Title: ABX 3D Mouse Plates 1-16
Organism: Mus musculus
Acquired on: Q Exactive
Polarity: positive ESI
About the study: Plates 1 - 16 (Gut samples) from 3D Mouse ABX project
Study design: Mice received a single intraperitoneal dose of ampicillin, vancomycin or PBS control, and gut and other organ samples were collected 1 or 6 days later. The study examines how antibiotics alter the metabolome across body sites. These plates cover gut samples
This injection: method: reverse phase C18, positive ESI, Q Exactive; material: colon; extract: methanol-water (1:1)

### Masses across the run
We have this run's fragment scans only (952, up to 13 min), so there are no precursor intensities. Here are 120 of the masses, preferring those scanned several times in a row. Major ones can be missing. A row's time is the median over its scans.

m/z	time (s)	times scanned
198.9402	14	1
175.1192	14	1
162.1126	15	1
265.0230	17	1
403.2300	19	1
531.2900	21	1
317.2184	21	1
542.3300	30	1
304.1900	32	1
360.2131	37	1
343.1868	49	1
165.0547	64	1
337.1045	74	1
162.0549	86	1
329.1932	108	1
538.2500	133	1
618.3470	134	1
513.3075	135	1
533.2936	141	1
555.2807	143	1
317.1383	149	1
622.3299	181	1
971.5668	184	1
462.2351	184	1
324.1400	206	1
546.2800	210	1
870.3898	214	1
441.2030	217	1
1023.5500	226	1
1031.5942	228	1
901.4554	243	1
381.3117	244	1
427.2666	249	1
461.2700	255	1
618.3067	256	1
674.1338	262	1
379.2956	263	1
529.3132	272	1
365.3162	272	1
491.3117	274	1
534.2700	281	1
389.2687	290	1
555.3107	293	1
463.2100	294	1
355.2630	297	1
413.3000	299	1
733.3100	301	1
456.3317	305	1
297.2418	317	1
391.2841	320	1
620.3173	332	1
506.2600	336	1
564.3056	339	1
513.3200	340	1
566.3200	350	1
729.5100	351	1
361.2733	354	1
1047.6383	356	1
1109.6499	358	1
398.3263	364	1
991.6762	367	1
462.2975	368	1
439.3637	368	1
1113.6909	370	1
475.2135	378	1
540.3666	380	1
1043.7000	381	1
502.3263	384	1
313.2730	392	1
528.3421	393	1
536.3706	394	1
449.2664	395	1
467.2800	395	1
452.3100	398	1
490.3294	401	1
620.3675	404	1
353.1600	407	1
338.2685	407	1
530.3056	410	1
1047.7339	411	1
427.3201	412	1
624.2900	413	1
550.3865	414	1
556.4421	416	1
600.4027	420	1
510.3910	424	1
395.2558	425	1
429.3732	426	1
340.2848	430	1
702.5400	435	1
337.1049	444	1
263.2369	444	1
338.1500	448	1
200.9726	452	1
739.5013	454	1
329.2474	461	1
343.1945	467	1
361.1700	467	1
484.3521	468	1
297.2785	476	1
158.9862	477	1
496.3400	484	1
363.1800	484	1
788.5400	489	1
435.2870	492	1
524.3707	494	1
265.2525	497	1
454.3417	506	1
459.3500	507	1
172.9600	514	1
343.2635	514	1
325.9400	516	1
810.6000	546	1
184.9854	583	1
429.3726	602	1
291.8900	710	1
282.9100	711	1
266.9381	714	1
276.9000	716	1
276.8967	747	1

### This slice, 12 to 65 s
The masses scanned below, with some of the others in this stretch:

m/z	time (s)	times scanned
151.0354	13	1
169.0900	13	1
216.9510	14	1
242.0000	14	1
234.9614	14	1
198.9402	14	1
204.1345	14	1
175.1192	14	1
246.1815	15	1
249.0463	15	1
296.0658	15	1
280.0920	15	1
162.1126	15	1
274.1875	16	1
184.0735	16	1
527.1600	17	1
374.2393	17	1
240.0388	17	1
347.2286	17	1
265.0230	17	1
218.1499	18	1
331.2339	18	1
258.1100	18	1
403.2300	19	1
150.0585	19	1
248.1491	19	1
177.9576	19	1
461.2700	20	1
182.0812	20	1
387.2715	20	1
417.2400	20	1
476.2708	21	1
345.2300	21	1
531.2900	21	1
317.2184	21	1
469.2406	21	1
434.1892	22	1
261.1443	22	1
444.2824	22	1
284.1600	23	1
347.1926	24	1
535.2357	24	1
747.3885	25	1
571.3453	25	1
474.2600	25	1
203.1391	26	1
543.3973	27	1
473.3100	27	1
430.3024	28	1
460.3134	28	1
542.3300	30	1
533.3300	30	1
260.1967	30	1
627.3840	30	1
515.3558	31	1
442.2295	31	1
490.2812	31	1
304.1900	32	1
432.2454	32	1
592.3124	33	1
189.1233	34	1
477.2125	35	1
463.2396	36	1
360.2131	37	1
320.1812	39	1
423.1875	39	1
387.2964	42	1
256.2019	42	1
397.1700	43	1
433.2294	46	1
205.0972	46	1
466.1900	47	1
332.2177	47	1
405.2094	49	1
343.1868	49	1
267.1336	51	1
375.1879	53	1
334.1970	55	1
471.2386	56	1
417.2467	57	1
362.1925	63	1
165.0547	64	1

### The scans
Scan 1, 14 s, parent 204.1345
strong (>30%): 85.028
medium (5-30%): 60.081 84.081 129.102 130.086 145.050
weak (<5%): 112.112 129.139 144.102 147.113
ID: Best ion formula, uncertain: C8H18N3O3+. Confidence 0.58.
Peaks:
  60.081 = C3H10N+
  84.081 = C5H10N+
  85.028 = C4H5O2+
  112.112 = C7H14N+ loss of CH4N2O3
  129.102 = C6H13N2O+ loss of C2H5NO2
  130.086 = C6H12NO2+ loss of C2H6N2O

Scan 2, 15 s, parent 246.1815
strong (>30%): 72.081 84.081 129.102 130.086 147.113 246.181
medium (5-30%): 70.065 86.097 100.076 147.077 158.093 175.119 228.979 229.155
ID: Ion C11H24N3O3+, likely [M+H]+ of C11H23N3O3; structure open. Confidence 0.94.
Peaks:
  70.065 = C4H8N+
  72.081 = C4H10N+
  84.081 = C5H10N+
  86.097 = C5H12N+
  100.076 = C5H10NO+
  129.102 = C6H13N2O+
  130.086 = C6H12NO2+
  147.077 = C5H11N2O3+ loss of C6H13N
  147.113 = C6H15N2O2+ loss of C5H9NO
  158.093 = C6H12N3O2+ loss of C5H12O
  229.155 = C11H21N2O3+ loss of NH3
  246.181 = C11H24N3O3+ precursor
Ranked candidates for C11H23N3O3 [M+H]+:
  Valyllysine, CC(C)C(N)C(=O)NC(CCCCN)C(=O)O (0.39)
  Lysylvaline, CC(C)C(NC(=O)C(N)CCCCN)C(=O)O (0.05)
  not listed (0.56)

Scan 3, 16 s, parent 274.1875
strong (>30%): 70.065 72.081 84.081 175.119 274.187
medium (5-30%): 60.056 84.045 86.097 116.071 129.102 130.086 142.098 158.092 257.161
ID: Ion C11H24N5O3+, likely [M+H]+ of C11H23N5O3; structure open. Confidence 0.95. Likely class: Carboxylic acids and derivatives.
Peaks:
  70.065 = C4H8N+
  72.081 = C4H10N+
  84.045 = C4H6NO+
  84.081 = C5H10N+
  86.097 = C5H12N+
  116.071 = C5H10NO2+
  129.102 = C6H13N2O+
  130.086 = C6H12NO2+
  142.098 = C6H12N3O+
  158.092 = C6H12N3O2+
  175.119 = C6H15N4O2+ loss of C5H9NO
  257.161 = C11H21N4O3+ loss of NH3
  274.187 = C11H24N5O3+ precursor
Ranked candidates for C11H23N5O3 [M+H]+:
  Arg-Val, CC(C)C(NC(=O)C(N)CCCNC(=N)N)C(=O)O (0.06)
  Valylarginine, CC(C)C(N)C(=O)NC(CCCNC(=N)N)C(=O)O (0.04)
  not listed (0.90)

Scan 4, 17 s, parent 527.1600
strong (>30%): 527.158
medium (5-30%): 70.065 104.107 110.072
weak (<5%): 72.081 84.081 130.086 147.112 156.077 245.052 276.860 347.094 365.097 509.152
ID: Precursor ion composition C20H22F3N8O6+; no structure assigned.
Peaks:
  70.065 = C4H8N+
  72.081 = C4H10N+
  84.081 = C5H10N+
  104.107 = C5H14NO+
  130.086 = C6H12NO2+
  147.112 = C6H15N2O2+
  156.077 = C6H10N3O2+
  509.152 = C20H20F3N8O5+ loss of H2O
  527.158 = C20H22F3N8O6+ precursor

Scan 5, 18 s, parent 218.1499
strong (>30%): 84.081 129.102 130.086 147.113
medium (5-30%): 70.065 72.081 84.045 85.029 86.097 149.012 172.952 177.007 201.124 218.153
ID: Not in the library, but it fragments like Lysyl-Isoleucine (CCC(C)C(NC(=O)C(N)CCCCN)C(=O)O) offset by -42.0470 = -C3H6. That gives C9H19N3O3 ([M+H]+). The scaffold is a hypothesis.
Peaks:
  70.065 = C4H8N+
  72.081 = C4H10N+
  84.045 = C4H6NO+
  84.081 = C5H10N+
  85.029 = C4H5O2+
  86.097 = C5H12N+
  129.102 = C6H13N2O+ loss of C3H7NO2
  130.086 = C6H12NO2+ loss of C3H8N2O
  147.113 = C6H15N2O2+ loss of C3H5NO
  201.124 = C9H17N2O3+ loss of NH3

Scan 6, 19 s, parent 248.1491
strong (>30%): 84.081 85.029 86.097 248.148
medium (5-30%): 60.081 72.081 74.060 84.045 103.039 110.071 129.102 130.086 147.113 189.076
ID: Lipid: CAR 4:0;O (C11H21NO5, [M+H]+).
Peaks:
  60.081 = C3H10N+
  72.081 = C4H10N+
  74.060 = C3H8NO+
  84.045 = C4H6NO+
  84.081 = C5H10N+
  85.029 = C4H5O2+
  86.097 = C5H12N+
  103.039 = C4H7O3+
  130.086 = C6H12NO2+
  189.076 = C8H13O5+ loss of C3H9N
  248.148 = C11H22NO5+ precursor

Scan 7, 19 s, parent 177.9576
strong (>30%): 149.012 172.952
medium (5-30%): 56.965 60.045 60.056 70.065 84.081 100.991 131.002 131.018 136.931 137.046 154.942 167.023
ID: Likely inorganic or metal-containing ion. This scan alone may not settle the call. Confidence 0.78.

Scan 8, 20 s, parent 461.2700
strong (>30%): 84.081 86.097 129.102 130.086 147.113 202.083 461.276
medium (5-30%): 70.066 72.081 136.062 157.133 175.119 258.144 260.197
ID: Ion C19H37N6O7+, likely [M+H]+ of C19H36N6O7; structure open. Confidence 0.95. Likely class: Polypeptides.
Peaks:
  70.066 = C4H8N+
  72.081 = C4H10N+
  84.081 = C5H10N+
  86.097 = C5H12N+
  129.102 = C6H13N2O+
  130.086 = C6H12NO2+
  136.062 = C5H6N5+
  147.113 = C6H15N2O2+
  157.133 = C8H17N2O+
  175.119 = C6H15N4O2+
  202.083 = C7H12N3O4+
  258.144 = C9H18N6O3+•
  260.197 = C12H26N3O3+
  461.276 = C19H37N6O7+ precursor

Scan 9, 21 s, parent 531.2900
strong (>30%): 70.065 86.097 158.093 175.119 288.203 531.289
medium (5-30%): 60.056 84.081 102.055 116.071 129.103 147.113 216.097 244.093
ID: Ion C21H39N8O8+, likely [M+H]+ of C21H38N8O8; structure open. Confidence 0.98. Likely class: Polypeptides.
Peaks:
  70.065 = C4H8N+
  84.081 = C5H10N+
  86.097 = C5H12N+
  102.055 = C4H8NO2+
  116.071 = C5H10NO2+
  129.103 = C6H13N2O+
  147.113 = C6H15N2O2+
  158.093 = C6H12N3O2+
  175.119 = C6H15N4O2+
  216.097 = C8H14N3O4+
  244.093 = C9H14N3O5+
  288.203 = C12H26N5O3+
  531.289 = C21H39N8O8+ precursor
Ranked candidates for C21H38N8O8 [M+H]+:
  CC(C)CC(NC(=O)C(CCC(=O)O)NC(=O)C(N)CC(N)=O)C(=O)NC(CCCNC(=N)N)C(=O)O (in silico) (0.15)
  CCC(C)C(NC(=O)C(CCC(=O)O)NC(=O)C(N)CC(N)=O)C(=O)NC(CCCNC(=N)N)C(=O)O (in silico) (0.05)
  not listed (0.80)

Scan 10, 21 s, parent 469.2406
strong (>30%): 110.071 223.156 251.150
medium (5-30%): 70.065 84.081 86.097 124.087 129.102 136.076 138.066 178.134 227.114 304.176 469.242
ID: Ion C20H33N6O7+, likely [M+H]+ of C20H32N6O7; structure open. Confidence 0.99.
Peaks:
  70.065 = C4H8N+
  84.081 = C5H10N+
  86.097 = C5H12N+
  110.071 = C5H8N3+
  124.087 = C6H10N3+
  129.102 = C6H13N2O+
  136.076 = C8H10NO+
  138.066 = C6H8N3O+
  178.134 = C10H16N3+
  223.156 = C11H19N4O+
  227.114 = C9H15N4O3+
  251.150 = C12H19N4O2+
  469.242 = C20H33N6O7+ precursor
Ranked candidates for C20H32N6O7 [M+H]+:
  CC(C)CC(N)C(=O)NC(Cc1cnc[nH]1)C(=O)NC(C)C(=O)NC(CCC(=O)O)C(=O)O (in silico) (0.08)
  CCC(C)C(N)C(=O)NC(Cc1cnc[nH]1)C(=O)NC(C)C(=O)NC(CCC(=O)O)C(=O)O (in silico) (0.04)
  CCC(C)C(NC(=O)C(N)Cc1cnc[nH]1)C(=O)NC(C)C(=O)NC(CCC(=O)O)C(=O)O (in silico) (0.03)
  not listed (0.85)

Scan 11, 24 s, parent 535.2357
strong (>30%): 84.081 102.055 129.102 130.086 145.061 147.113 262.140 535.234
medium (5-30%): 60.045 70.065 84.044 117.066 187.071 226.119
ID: Ion C20H35N6O11+, likely [M+H]+ of C20H34N6O11; structure open. Confidence 0.99. Likely class: Polypeptides.
Peaks:
  60.045 = C2H6NO+
  70.065 = C4H8N+
  84.044 = C4H6NO+
  84.081 = C5H10N+
  102.055 = C4H8NO2+
  117.066 = C4H9N2O2+
  129.102 = C6H13N2O+
  130.086 = C6H12NO2+
  145.061 = C5H9N2O3+
  147.113 = C6H15N2O2+
  187.071 = C7H11N2O4+
  226.119 = C10H16N3O3+
  262.140 = C10H20N3O5+
  535.234 = C20H35N6O11+ precursor
Ranked candidates for C20H34N6O11 [M+H]+:
  NCCCCC(NC(=O)C(CC(=O)O)NC(=O)C(CCC(=O)O)NC(=O)CNC(=O)C(N)CO)C(=O)O (in silico) (0.16)
  not listed (0.84)

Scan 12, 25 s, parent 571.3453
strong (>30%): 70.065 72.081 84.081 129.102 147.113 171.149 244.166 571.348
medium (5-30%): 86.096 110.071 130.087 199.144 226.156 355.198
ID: Ion C26H47N6O8+, likely [M+H]+ of C26H46N6O8; structure open. Confidence 0.98. Likely class: Carboxylic acids and derivatives.
Peaks:
  70.065 = C4H8N+
  72.081 = C4H10N+
  84.081 = C5H10N+
  86.096 = C5H12N+
  110.071 = C5H8N3+
  129.102 = C6H13N2O+
  130.087 = C6H12NO2+
  147.113 = C6H15N2O2+
  171.149 = C9H19N2O+
  199.144 = C10H19N2O2+
  226.156 = C11H20N3O2+
  244.166 = C11H22N3O3+
  355.198 = C16H27N4O5+
  571.348 = C26H47N6O8+ precursor
Ranked candidates for C26H46N6O8 [M+H]+:
  CC(C)C(N)C(=O)NC(C(=O)NC(CCC(=O)O)C(=O)N1CCCC1C(=O)NC(CCCCN)C(=O)O)C(C)C (in silico) (0.20)
  not listed (0.80)

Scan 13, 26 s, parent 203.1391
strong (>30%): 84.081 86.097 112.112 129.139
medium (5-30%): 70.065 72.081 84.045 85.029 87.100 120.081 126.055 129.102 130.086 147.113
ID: The ion is C9H19N2O3+. Confidence 1.00. Likely class: Carboxylic acids and derivatives.
Peaks:
  70.065 = C4H8N+
  72.081 = C4H10N+
  84.045 = C4H6NO+
  84.081 = C5H10N+
  85.029 = C4H5O2+
  86.097 = C5H12N+
  112.112 = C7H14N+ loss of C2H5NO3
  120.081 = C8H10N+
  126.055 = C6H8NO2+
  129.102 = C6H13N2O+ loss of C3H6O2
  129.139 = C7H17N2+ loss of C2H2O3
  130.086 = C6H12NO2+ loss of C3H7NO
  147.113 = C6H15N2O2+ loss of C3H4O

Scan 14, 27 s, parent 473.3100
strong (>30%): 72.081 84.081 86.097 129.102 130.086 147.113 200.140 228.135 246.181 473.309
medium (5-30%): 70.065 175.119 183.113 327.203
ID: Ion C21H41N6O6+, likely [M+H]+ of C21H40N6O6; structure open. Confidence 0.97. Likely class: Polypeptides.
Peaks:
  70.065 = C4H8N+
  72.081 = C4H10N+
  84.081 = C5H10N+
  86.097 = C5H12N+
  129.102 = C6H13N2O+
  130.086 = C6H12NO2+
  147.113 = C6H15N2O2+
  175.119 = C6H15N4O2+
  183.113 = C9H15N2O2+
  200.140 = C9H18N3O2+
  228.135 = C10H18N3O3+
  246.181 = C11H24N3O3+
  327.203 = C15H27N4O4+
  473.309 = C21H41N6O6+ precursor
Ranked candidates for C21H40N6O6 [M+H]+:
  CC(C)CC(NC(=O)C(N)CC(N)=O)C(=O)NC(C(=O)NC(CCCCN)C(=O)O)C(C)C (in silico) (0.17)
  CCC(C)C(NC(=O)C(N)CC(N)=O)C(=O)NC(C(=O)NC(CCCCN)C(=O)O)C(C)C (in silico) (0.05)
  not listed (0.78)

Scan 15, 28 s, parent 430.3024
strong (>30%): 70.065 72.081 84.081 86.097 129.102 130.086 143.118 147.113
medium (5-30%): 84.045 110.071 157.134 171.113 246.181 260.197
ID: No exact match. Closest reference: leucylvalyllysine, CC(C)CC(N)C(=O)NC(C(=O)NC(CCCCN)C(=O)O)C(C)C ([M+H]+ 359.2653), shifted by +71.0371 (+C3H5NO). Likely C20H39N5O5, observed as [M+H]+. Treat the relationship as a lead only.
Peaks:
  70.065 = C4H8N+
  72.081 = C4H10N+
  84.045 = C4H6NO+
  84.081 = C5H10N+
  86.097 = C5H12N+
  110.071 = C5H8N3+
  129.102 = C6H13N2O+
  130.086 = C6H12NO2+
  143.118 = C7H15N2O+
  147.113 = C6H15N2O2+
  157.134 = C8H17N2O+
  246.181 = C11H24N3O3+
  260.197 = C12H26N3O3+

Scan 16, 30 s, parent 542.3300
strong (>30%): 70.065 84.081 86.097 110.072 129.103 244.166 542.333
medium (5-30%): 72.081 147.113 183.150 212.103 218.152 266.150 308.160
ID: Ion C24H44N7O7+, likely [M+H]+ of C24H43N7O7; structure open. Confidence 0.96. Likely class: Polypeptides.
Peaks:
  70.065 = C4H8N+
  72.081 = C4H10N+
  84.081 = C5H10N+
  86.097 = C5H12N+
  110.072 = C5H8N3+
  129.103 = C6H13N2O+
  147.113 = C6H15N2O2+
  183.150 = C10H19N2O+
  212.103 = C9H14N3O3+
  244.166 = C11H22N3O3+
  266.150 = C13H20N3O3+
  308.160 = C15H22N3O4+
  542.333 = C24H44N7O7+ precursor
Ranked candidates for C24H43N7O7 [M+H]+:
  CC(C)CC(NC(=O)C1CCCN1C(=O)C(N)CC(N)=O)C(=O)NC(C)C(=O)NC(CCCCN)C(=O)O (in silico) (0.15)
  not listed (0.85)

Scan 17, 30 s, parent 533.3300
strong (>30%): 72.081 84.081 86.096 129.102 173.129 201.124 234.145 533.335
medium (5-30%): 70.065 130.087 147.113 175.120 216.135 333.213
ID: Ion C23H45N6O8+, likely [M+H]+ of C23H44N6O8; structure open. Confidence 0.99.
Peaks:
  70.065 = C4H8N+
  72.081 = C4H10N+
  84.081 = C5H10N+
  86.096 = C5H12N+
  129.102 = C6H13N2O+
  130.087 = C6H12NO2+
  147.113 = C6H15N2O2+
  173.129 = C8H17N2O2+
  175.120 = C6H15N4O2+
  201.124 = C9H17N2O3+
  216.135 = C9H18N3O3+
  234.145 = C9H20N3O4+
  333.213 = C14H29N4O5+
  533.335 = C23H45N6O8+ precursor

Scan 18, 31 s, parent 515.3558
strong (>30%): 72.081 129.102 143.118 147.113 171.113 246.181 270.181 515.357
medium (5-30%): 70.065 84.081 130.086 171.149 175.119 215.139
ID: Ion C24H47N6O6+, likely [M+H]+ of C24H46N6O6; structure open. Confidence 0.98.
Peaks:
  70.065 = C4H8N+
  72.081 = C4H10N+
  84.081 = C5H10N+
  129.102 = C6H13N2O+
  130.086 = C6H12NO2+
  143.118 = C7H15N2O+
  147.113 = C6H15N2O2+
  171.113 = C8H15N2O2+
  171.149 = C9H19N2O+
  175.119 = C6H15N4O2+
  215.139 = C10H19N2O3+
  246.181 = C11H24N3O3+
  270.181 = C13H24N3O3+
  515.357 = C24H47N6O6+ precursor
Ranked candidates for C24H46N6O6 [M+H]+:
  CC(N)C(=O)NC(C(=O)NC(C(=O)NC(C(=O)NC(CCCCN)C(=O)O)C(C)C)C(C)C)C(C)C (in silico) (0.18)
  not listed (0.82)

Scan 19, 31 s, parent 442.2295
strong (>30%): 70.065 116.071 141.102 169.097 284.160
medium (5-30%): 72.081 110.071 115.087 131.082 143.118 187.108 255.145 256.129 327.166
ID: Ion C19H32N5O7+, likely [M+H]+ of C19H31N5O7; structure open. Confidence 0.97. Likely class: Polypeptides.
Peaks:
  70.065 = C4H8N+
  72.081 = C4H10N+
  110.071 = C5H8N3+
  115.087 = C5H11N2O+
  116.071 = C5H10NO2+
  131.082 = C5H11N2O2+
  141.102 = C7H13N2O+
  143.118 = C7H15N2O+
  169.097 = C8H13N2O2+
  187.108 = C8H15N2O3+
  255.145 = C11H19N4O3+
  256.129 = C11H18N3O4+
  284.160 = C13H22N3O4+
  327.166 = C14H23N4O5+
Ranked candidates for C19H31N5O7 [M+H]+:
  CC(NC(=O)C1CCCN1C(=O)C(C)NC(=O)C(N)CO)C(=O)N1CCCC1C(=O)O (in silico) (0.18)
  not listed (0.82)

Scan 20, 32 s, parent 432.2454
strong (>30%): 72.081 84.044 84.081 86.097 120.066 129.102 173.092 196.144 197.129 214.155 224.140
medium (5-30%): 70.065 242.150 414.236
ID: Ion C18H34N5O7+, likely [M+H]+ of C18H33N5O7; structure open. Confidence 0.99.
Peaks:
  70.065 = C4H8N+
  72.081 = C4H10N+
  84.044 = C4H6NO+
  84.081 = C5H10N+
  86.097 = C5H12N+
  120.066 = C4H10NO3+
  129.102 = C6H13N2O+
  173.092 = C7H13N2O3+
  196.144 = C10H18N3O+
  197.129 = C10H17N2O2+
  214.155 = C10H20N3O2+
  224.140 = C11H18N3O2+
  242.150 = C11H20N3O3+
  414.236 = C18H32N5O6+ loss of H2O
Ranked candidates for C18H33N5O7 [M+H]+:
  CC(C)CC(NC(=O)C(N)CCC(N)=O)C(=O)NC(C)C(=O)NC(C(=O)O)C(C)O (in silico) (0.13)
  CCC(C)C(NC(=O)C(N)CCC(N)=O)C(=O)NC(C)C(=O)NC(C(=O)O)C(C)O (in silico) (0.04)
  not listed (0.83)

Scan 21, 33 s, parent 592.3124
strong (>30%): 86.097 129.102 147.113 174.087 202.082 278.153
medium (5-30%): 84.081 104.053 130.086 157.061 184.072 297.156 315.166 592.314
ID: Ion C24H46N7O8S+, likely [M+H]+ of C24H45N7O8S; structure open. Confidence 0.99. Likely class: Polypeptides.
Peaks:
  84.081 = C5H10N+
  86.097 = C5H12N+
  104.053 = C4H10NS+
  129.102 = C6H13N2O+
  130.086 = C6H12NO2+
  147.113 = C6H15N2O2+
  157.061 = C6H9N2O3+
  174.087 = C6H12N3O3+
  184.072 = C7H10N3O3+
  202.082 = C7H12N3O4+
  278.153 = C11H24N3O3S+
  297.156 = C13H21N4O4+
  315.166 = C13H23N4O5+
  592.314 = C24H46N7O8S+ precursor
Ranked candidates for C24H45N7O8S [M+H]+:
  CCC(C)C(NC(=O)C(CO)NC(=O)C(N)CC(N)=O)C(=O)NC(CCSC)C(=O)NC(CCCCN)C(=O)O (0.44)
  not listed (0.56)

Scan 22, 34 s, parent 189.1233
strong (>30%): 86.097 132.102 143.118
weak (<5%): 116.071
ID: Ion C8H17N2O3+, likely [M+H]+ of C8H16N2O3; structure open. Confidence 0.98. Likely class: Carboxylic acids and derivatives.
Peaks:
  86.097 = C5H12N+
  132.102 = C6H14NO2+ loss of C2H3NO
  143.118 = C7H15N2O+ loss of CH2O2
Ranked candidates for C8H16N2O3 [M+H]+:
  Gly-Ile, CCC(C)C(NC(=O)CN)C(=O)O (0.16)
  Gly-Leu, CC(C)CC(NC(=O)CN)C(=O)O (0.12)
  not listed (0.72)

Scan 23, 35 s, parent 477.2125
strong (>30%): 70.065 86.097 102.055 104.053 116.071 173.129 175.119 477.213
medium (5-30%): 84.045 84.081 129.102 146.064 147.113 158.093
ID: Ion C18H33N6O7S+, likely [M+H]+ of C18H32N6O7S; structure open. Confidence 0.95. Likely class: Polypeptides.
Peaks:
  70.065 = C4H8N+
  84.045 = C4H6NO+
  84.081 = C5H10N+
  86.097 = C5H12N+
  102.055 = C4H8NO2+
  104.053 = C4H10NS+
  116.071 = C5H10NO2+
  129.102 = C6H13N2O+
  146.064 = C6H12NOS+
  147.113 = C6H15N2O2+
  158.093 = C6H12N3O2+
  173.129 = C8H17N2O2+
  175.119 = C6H15N4O2+
  477.213 = C18H33N6O7S+ precursor
Ranked candidates for C18H32N6O7S [M+H]+:
  CSCCC(NC(C)=O)C(=O)NC(CCC(=O)O)C(=O)NC(CCCNC(=N)N)C(=O)O (in silico) (0.19)
  not listed (0.81)

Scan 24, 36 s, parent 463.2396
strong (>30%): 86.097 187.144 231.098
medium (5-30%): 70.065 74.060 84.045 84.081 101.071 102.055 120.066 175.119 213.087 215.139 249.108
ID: Ion C19H35N4O9+, likely [M+H]+ of C19H34N4O9; structure open. Confidence 0.99.
Peaks:
  70.065 = C4H8N+
  74.060 = C3H8NO+
  84.045 = C4H6NO+
  84.081 = C5H10N+
  86.097 = C5H12N+
  101.071 = C4H9N2O+
  102.055 = C4H8NO2+
  120.066 = C4H10NO3+
  175.119 = C6H15N4O2+
  187.144 = C9H19N2O2+
  213.087 = C9H13N2O4+
  215.139 = C10H19N2O3+
  231.098 = C9H15N2O5+
  249.108 = C9H17N2O6+
Ranked candidates for C19H34N4O9 [M+H]+:
  CC(C)CC(NC(=O)C(N)C(C)O)C(=O)NC(CCC(=O)O)C(=O)NC(C(=O)O)C(C)O (in silico) (0.08)
  CCC(C)C(NC(=O)C(N)C(C)O)C(=O)NC(CCC(=O)O)C(=O)NC(C(=O)O)C(C)O (in silico) (0.06)
  not listed (0.86)

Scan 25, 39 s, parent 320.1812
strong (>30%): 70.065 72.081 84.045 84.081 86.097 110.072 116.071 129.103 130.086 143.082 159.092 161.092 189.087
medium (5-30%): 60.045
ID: Ion C13H26N3O6+, likely [M+H]+ of C13H25N3O6; structure open. Confidence 0.98.
Peaks:
  60.045 = C2H6NO+
  70.065 = C4H8N+
  72.081 = C4H10N+
  84.045 = C4H6NO+
  84.081 = C5H10N+
  86.097 = C5H12N+
  110.072 = C5H8N3+
  116.071 = C5H10NO2+
  129.103 = C6H13N2O+
  130.086 = C6H12NO2+
  143.082 = C6H11N2O2+
  159.092 = C10H11N2+
  161.092 = C6H13N2O3+
  189.087 = C7H13N2O4+
Ranked candidates for C13H25N3O6 [M+H]+:
  Ser-Thr-Ile, CCC(C)C(NC(=O)C(NC(=O)C(N)CO)C(C)O)C(=O)O (0.07)
  Ser-Thr-Leu, CC(C)CC(NC(=O)C(NC(=O)C(N)CO)C(C)O)C(=O)O (0.05)
  not listed (0.88)

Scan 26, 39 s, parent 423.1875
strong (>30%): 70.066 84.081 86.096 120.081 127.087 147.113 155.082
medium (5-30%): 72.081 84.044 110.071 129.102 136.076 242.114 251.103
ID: Ion C19H27N4O7+, likely [M+H]+ of C19H26N4O7; structure open. Confidence 0.98. Likely class: Polypeptides.
Peaks:
  70.066 = C4H8N+
  72.081 = C4H10N+
  84.044 = C4H6NO+
  84.081 = C5H10N+
  86.096 = C5H12N+
  110.071 = C5H8N3+
  120.081 = C8H10N+
  127.087 = C6H11N2O+
  129.102 = C6H13N2O+
  136.076 = C8H10NO+
  147.113 = C6H15N2O2+
  155.082 = C7H11N2O2+
  242.114 = C10H16N3O4+
  251.103 = C12H15N2O4+
Ranked candidates for C19H26N4O7 [M+H]+:
  NCC(=O)N1CCCC1C(=O)NC(CO)C(=O)NC(Cc1ccc(O)cc1)C(=O)O (in silico) (0.13)
  NCC(=O)N1CCCC1C(=O)NC(Cc1ccc(O)cc1)C(=O)NC(CO)C(=O)O (in silico) (0.03)
  O=C(CNC(=O)C1CCCN1)NC(CO)C(=O)NC(Cc1ccc(O)cc1)C(=O)O (in silico) (0.03)
  not listed (0.81)

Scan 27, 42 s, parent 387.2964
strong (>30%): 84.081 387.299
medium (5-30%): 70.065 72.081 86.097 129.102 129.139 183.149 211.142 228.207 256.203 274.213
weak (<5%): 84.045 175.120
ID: Ion C19H39N4O4+, likely [M+H]+ of C19H38N4O4; structure open. Confidence 0.97. Likely class: Carboxylic acids and derivatives.
Peaks:
  70.065 = C4H8N+
  72.081 = C4H10N+
  84.081 = C5H10N+
  86.097 = C5H12N+
  129.102 = C6H13N2O+
  129.139 = C7H17N2+
  175.120 = C6H15N4O2+
  183.149 = C10H19N2O+
  228.207 = C12H26N3O+
  256.203 = C13H26N3O2+
  274.213 = C13H28N3O3+
  387.299 = C19H39N4O4+ precursor

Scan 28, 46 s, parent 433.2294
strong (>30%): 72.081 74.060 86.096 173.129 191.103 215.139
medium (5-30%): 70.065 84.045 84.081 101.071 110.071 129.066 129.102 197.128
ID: Ion C18H33N4O8+, likely [M+H]+ of C18H32N4O8; structure open. Confidence 0.98. Likely class: Polypeptides.
Peaks:
  70.065 = C4H8N+
  72.081 = C4H10N+
  74.060 = C3H8NO+
  84.045 = C4H6NO+
  84.081 = C5H10N+
  86.096 = C5H12N+
  101.071 = C4H9N2O+
  110.071 = C5H8N3+
  129.066 = C5H9N2O2+
  129.102 = C6H13N2O+
  173.129 = C8H17N2O2+
  191.103 = C7H15N2O4+
  197.128 = C10H17N2O2+
  215.139 = C10H19N2O3+

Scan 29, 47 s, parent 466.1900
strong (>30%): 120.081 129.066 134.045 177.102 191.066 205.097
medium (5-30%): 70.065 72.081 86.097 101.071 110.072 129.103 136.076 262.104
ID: Fragments with one fitting formula: 136.076 C8H10NO+, 129.103 C6H13N2O+, 129.066 C5H9N2O2+, 120.081 C8H10N+, 110.072 C5H8N3+, 101.071 C4H9N2O+, 86.097 C5H12N+, 72.081 C4H10N+, 70.065 C4H8N+. Often a marker: 120.081 (phenylalanine immonium), 86.097 (leucine or isoleucine immonium); isomers are possible.

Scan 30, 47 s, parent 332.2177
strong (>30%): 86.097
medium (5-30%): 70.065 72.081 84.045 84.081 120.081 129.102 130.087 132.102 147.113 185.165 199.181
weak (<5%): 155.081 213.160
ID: Ion C15H30N3O5+, likely [M+H]+ of C15H29N3O5; structure open. Confidence 0.95. Likely class: Polypeptides.
Peaks:
  70.065 = C4H8N+
  72.081 = C4H10N+
  84.045 = C4H6NO+
  84.081 = C5H10N+
  86.097 = C5H12N+
  120.081 = C8H10N+
  129.102 = C6H13N2O+
  130.087 = C6H12NO2+
  132.102 = C6H14NO2+
  147.113 = C6H15N2O2+
  185.165 = C10H21N2O+
  199.181 = C11H23N2O+
Ranked candidates for C15H29N3O5 [M+H]+:
  Ile-Ile-Ser, CCC(C)C(N)C(=O)NC(C(=O)NC(CO)C(=O)O)C(C)CC (0.09)
  Ile-Leu-Ser, CCC(C)C(N)C(=O)NC(CC(C)C)C(=O)NC(CO)C(=O)O (0.08)
  Leu-Ile-Ser, CCC(C)C(NC(=O)C(N)CC(C)C)C(=O)NC(CO)C(=O)O (0.07)
  Leu-Leu-Ser, CC(C)CC(N)C(=O)NC(CC(C)C)C(=O)NC(CO)C(=O)O (0.05)
  not listed (0.71)

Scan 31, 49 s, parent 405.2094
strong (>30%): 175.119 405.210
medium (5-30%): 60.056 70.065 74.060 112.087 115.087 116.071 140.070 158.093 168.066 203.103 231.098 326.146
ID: Ion C15H29N6O7+, likely [M+H]+ of C15H28N6O7; structure open. Confidence 0.91. Likely class: Polypeptides.
Peaks:
  70.065 = C4H8N+
  74.060 = C3H8NO+
  112.087 = C5H10N3+
  115.087 = C5H11N2O+
  116.071 = C5H10NO2+
  140.070 = C7H10NO2+
  158.093 = C6H12N3O2+
  168.066 = C8H10NO3+
  175.119 = C6H15N4O2+
  203.103 = C8H15N2O4+
  231.098 = C9H15N2O5+
  326.146 = C13H20N5O5+
  405.210 = C15H29N6O7+ precursor
Ranked candidates for C15H28N6O7 [M+H]+:
  Thr-Glu-Arg, CC(O)C(N)C(=O)NC(CCC(=O)O)C(=O)NC(CCCN=C(N)N)C(=O)O (0.50)
  not listed (0.50)

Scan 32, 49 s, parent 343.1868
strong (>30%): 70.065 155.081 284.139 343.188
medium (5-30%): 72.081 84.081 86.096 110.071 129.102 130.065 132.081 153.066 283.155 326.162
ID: Tentatively NC(N)=NCCCC1NC(=O)C(Cc2c[nH]c3ccccc23)NC1=O or a related isomer (C17H22N6O2, [M+H]+). Confidence 0.53. Likely class: Indoles and derivatives.
Peaks:
  70.065 = C4H8N+
  72.081 = C4H10N+
  84.081 = C5H10N+
  86.096 = C5H12N+
  110.071 = C5H8N3+
  129.102 = C6H13N2O+
  130.065 = C9H8N+
  132.081 = C9H10N+
  153.066 = C7H9N2O2+
  155.081 = C7H11N2O2+
  283.155 = C16H19N4O+ loss of CH4N2O
  284.139 = C16H18N3O2+ loss of CH5N3
  326.162 = C17H20N5O2+ loss of NH3
  343.188 = C17H23N6O2+ precursor

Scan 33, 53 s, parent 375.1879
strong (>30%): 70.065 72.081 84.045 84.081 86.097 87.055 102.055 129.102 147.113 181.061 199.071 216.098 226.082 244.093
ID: Ion C15H27N4O7+, likely [M+H]+ of C15H26N4O7; structure open. Confidence 0.96.
Peaks:
  70.065 = C4H8N+
  72.081 = C4H10N+
  84.045 = C4H6NO+
  84.081 = C5H10N+
  86.097 = C5H12N+
  87.055 = C3H7N2O+
  102.055 = C4H8NO2+
  129.102 = C6H13N2O+
  147.113 = C6H15N2O2+
  181.061 = C8H9N2O3+
  199.071 = C8H11N2O4+
  216.098 = C8H14N3O4+
  226.082 = C9H12N3O4+
  244.093 = C9H14N3O5+
Ranked candidates for C15H26N4O7 [M+H]+:
  Asn-Glu-Ile, CCC(C)C(NC(=O)C(CCC(=O)O)NC(=O)C(N)CC(N)=O)C(=O)O (0.09)
  Asn-Glu-Leu, CC(C)CC(NC(=O)C(CCC(=O)O)NC(=O)C(N)CC(N)=O)C(=O)O (0.06)
  not listed (0.85)

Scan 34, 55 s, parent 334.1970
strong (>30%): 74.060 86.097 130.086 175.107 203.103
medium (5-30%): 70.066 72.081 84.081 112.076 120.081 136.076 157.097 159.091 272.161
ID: Tentatively Thr-Thr-Leu, CC(C)CC(NC(=O)C(NC(=O)C(N)C(C)O)C(C)O)C(=O)O or a related isomer (C14H27N3O6, [M+H]+). Confidence 0.51. Likely class: Polypeptides.
Peaks:
  70.066 = C4H8N+
  72.081 = C4H10N+
  74.060 = C3H8NO+
  84.081 = C5H10N+
  86.097 = C5H12N+
  112.076 = C6H10NO+
  120.081 = C8H10N+
  130.086 = C6H12NO2+
  136.076 = C8H10NO+
  157.097 = C7H13N2O2+
  159.091 = C10H11N2+
  175.107 = C7H15N2O3+
  203.103 = C8H15N2O4+
  272.161 = C12H22N3O4+ loss of C2H6O2
Ranked candidates for C14H27N3O6 [M+H]+:
  Thr-Thr-Leu, CC(C)CC(NC(=O)C(NC(=O)C(N)C(C)O)C(C)O)C(=O)O (0.15)
  Thr-Thr-Ile, CCC(C)C(NC(=O)C(NC(=O)C(N)C(C)O)C(C)O)C(=O)O (0.11)
  not listed (0.74)

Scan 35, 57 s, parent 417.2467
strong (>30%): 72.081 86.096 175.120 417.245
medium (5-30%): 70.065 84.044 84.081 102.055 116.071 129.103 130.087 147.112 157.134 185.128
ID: Ion C17H33N6O6+, likely [M+H]+ of C17H32N6O6; structure open. Confidence 0.96. Likely class: Polypeptides.
Peaks:
  70.065 = C4H8N+
  72.081 = C4H10N+
  84.044 = C4H6NO+
  84.081 = C5H10N+
  86.096 = C5H12N+
  102.055 = C4H8NO2+
  116.071 = C5H10NO2+
  129.103 = C6H13N2O+
  130.087 = C6H12NO2+
  147.112 = C6H15N2O2+
  157.134 = C8H17N2O+
  175.120 = C6H15N4O2+
  185.128 = C9H17N2O2+
  417.245 = C17H33N6O6+ precursor

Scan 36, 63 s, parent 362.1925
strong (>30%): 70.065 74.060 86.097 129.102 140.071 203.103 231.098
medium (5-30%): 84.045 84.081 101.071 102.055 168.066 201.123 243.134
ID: Ion C15H28N3O7+, likely [M+H]+ of C15H27N3O7; structure open. Confidence 0.97. Likely class: Polypeptides.
Peaks:
  70.065 = C4H8N+
  74.060 = C3H8NO+
  84.045 = C4H6NO+
  84.081 = C5H10N+
  86.097 = C5H12N+
  101.071 = C4H9N2O+
  102.055 = C4H8NO2+
  129.102 = C6H13N2O+
  140.071 = C7H10NO2+
  168.066 = C8H10NO3+
  201.123 = C9H17N2O3+
  203.103 = C8H15N2O4+
  231.098 = C9H15N2O5+
  243.134 = C11H19N2O4+
Ranked candidates for C15H27N3O7 [M+H]+:
  Thr-Glu-Leu, CC(C)CC(NC(=O)C(CCC(=O)O)NC(=O)C(N)C(C)O)C(=O)O (0.25)
  Thr-Glu-Ile, CCC(C)C(NC(=O)C(CCC(=O)O)NC(=O)C(N)C(C)O)C(=O)O (0.09)
  not listed (0.66)

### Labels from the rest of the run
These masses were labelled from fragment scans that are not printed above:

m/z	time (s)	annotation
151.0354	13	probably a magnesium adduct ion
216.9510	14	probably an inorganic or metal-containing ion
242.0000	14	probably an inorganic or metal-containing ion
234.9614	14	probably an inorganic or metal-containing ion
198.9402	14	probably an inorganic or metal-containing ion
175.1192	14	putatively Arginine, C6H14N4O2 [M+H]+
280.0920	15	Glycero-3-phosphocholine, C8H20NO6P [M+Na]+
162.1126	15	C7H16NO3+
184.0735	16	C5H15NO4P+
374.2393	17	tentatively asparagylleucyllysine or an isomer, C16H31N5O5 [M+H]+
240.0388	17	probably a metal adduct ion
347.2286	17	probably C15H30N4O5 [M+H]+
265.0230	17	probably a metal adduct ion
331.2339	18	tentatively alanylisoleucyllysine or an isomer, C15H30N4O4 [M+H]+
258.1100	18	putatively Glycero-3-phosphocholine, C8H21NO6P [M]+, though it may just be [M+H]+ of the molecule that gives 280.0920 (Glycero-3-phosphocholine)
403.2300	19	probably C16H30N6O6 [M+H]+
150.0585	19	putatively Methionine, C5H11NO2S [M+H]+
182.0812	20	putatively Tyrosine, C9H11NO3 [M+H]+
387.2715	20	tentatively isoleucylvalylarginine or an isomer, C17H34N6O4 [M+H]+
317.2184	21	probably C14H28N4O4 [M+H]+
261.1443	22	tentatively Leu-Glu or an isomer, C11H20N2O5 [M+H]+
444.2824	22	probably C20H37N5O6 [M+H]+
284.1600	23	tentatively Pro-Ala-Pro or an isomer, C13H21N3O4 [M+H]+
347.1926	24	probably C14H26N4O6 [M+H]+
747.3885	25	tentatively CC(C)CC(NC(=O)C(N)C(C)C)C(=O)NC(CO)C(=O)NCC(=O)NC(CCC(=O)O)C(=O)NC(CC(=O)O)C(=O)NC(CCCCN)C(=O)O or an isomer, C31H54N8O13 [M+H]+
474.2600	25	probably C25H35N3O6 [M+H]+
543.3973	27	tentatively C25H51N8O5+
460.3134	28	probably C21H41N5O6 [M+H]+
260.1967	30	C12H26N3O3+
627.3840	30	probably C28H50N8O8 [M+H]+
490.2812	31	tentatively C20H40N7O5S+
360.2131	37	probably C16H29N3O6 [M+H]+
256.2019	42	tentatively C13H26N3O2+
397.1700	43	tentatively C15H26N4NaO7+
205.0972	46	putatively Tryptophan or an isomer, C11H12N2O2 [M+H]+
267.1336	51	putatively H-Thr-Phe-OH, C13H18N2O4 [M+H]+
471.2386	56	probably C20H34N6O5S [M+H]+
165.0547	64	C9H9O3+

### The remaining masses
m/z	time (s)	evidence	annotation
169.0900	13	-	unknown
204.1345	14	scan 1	tentatively C8H18N3O3+
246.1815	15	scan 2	probably C11H23N3O3 [M+H]+
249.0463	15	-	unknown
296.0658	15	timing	probably [M+K]+ of the molecule that gives 280.0920 (Glycero-3-phosphocholine)
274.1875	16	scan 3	probably C11H23N5O3 [M+H]+
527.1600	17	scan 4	C20H22F3N8O6+
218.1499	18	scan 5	probably C9H19N3O3 [M+H]+
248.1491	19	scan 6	CAR 4:0;O, C11H21NO5 [M+H]+
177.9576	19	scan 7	probably an inorganic or metal-containing ion
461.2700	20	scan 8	probably C19H36N6O7 [M+H]+
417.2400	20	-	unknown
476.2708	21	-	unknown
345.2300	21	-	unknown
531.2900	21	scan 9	probably C21H38N8O8 [M+H]+
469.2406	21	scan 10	probably C20H32N6O7 [M+H]+
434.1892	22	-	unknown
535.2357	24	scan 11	probably C20H34N6O11 [M+H]+
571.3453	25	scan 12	probably C26H46N6O8 [M+H]+
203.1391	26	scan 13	C9H19N2O3+
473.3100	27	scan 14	probably C21H40N6O6 [M+H]+
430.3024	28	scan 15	probably C20H39N5O5 [M+H]+
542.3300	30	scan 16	probably C24H43N7O7 [M+H]+
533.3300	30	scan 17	probably C23H44N6O8 [M+H]+
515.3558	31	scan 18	probably C24H46N6O6 [M+H]+
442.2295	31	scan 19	probably C19H31N5O7 [M+H]+
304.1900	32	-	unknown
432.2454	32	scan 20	probably C18H33N5O7 [M+H]+
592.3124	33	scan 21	probably C24H45N7O8S [M+H]+
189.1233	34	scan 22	probably C8H16N2O3 [M+H]+
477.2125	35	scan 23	probably C18H32N6O7S [M+H]+
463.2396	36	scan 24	probably C19H34N4O9 [M+H]+
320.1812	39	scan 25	probably C13H25N3O6 [M+H]+
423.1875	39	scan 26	probably C19H26N4O7 [M+H]+
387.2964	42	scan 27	probably C19H38N4O4 [M+H]+
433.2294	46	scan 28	probably C18H32N4O8 [M+H]+
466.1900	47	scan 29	unknown
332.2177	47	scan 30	probably C15H29N3O5 [M+H]+
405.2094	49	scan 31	probably C15H28N6O7 [M+H]+
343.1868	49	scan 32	tentatively NC(N)=NCCCC1NC(=O)C(Cc2c[nH]c3ccccc23)NC1=O or an isomer, C17H22N6O2 [M+H]+
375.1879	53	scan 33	probably C15H26N4O7 [M+H]+
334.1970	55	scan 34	tentatively Thr-Thr-Leu or an isomer, C14H27N3O6 [M+H]+
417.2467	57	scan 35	probably C17H32N6O6 [M+H]+
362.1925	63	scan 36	probably C15H27N3O7 [M+H]+

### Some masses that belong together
- At 15 s, 2 masses probably come from one molecule, Glycero-3-phosphocholine (C8H20NO6P): 280.0920 [M+Na]+ and 296.0658 [M+K]+.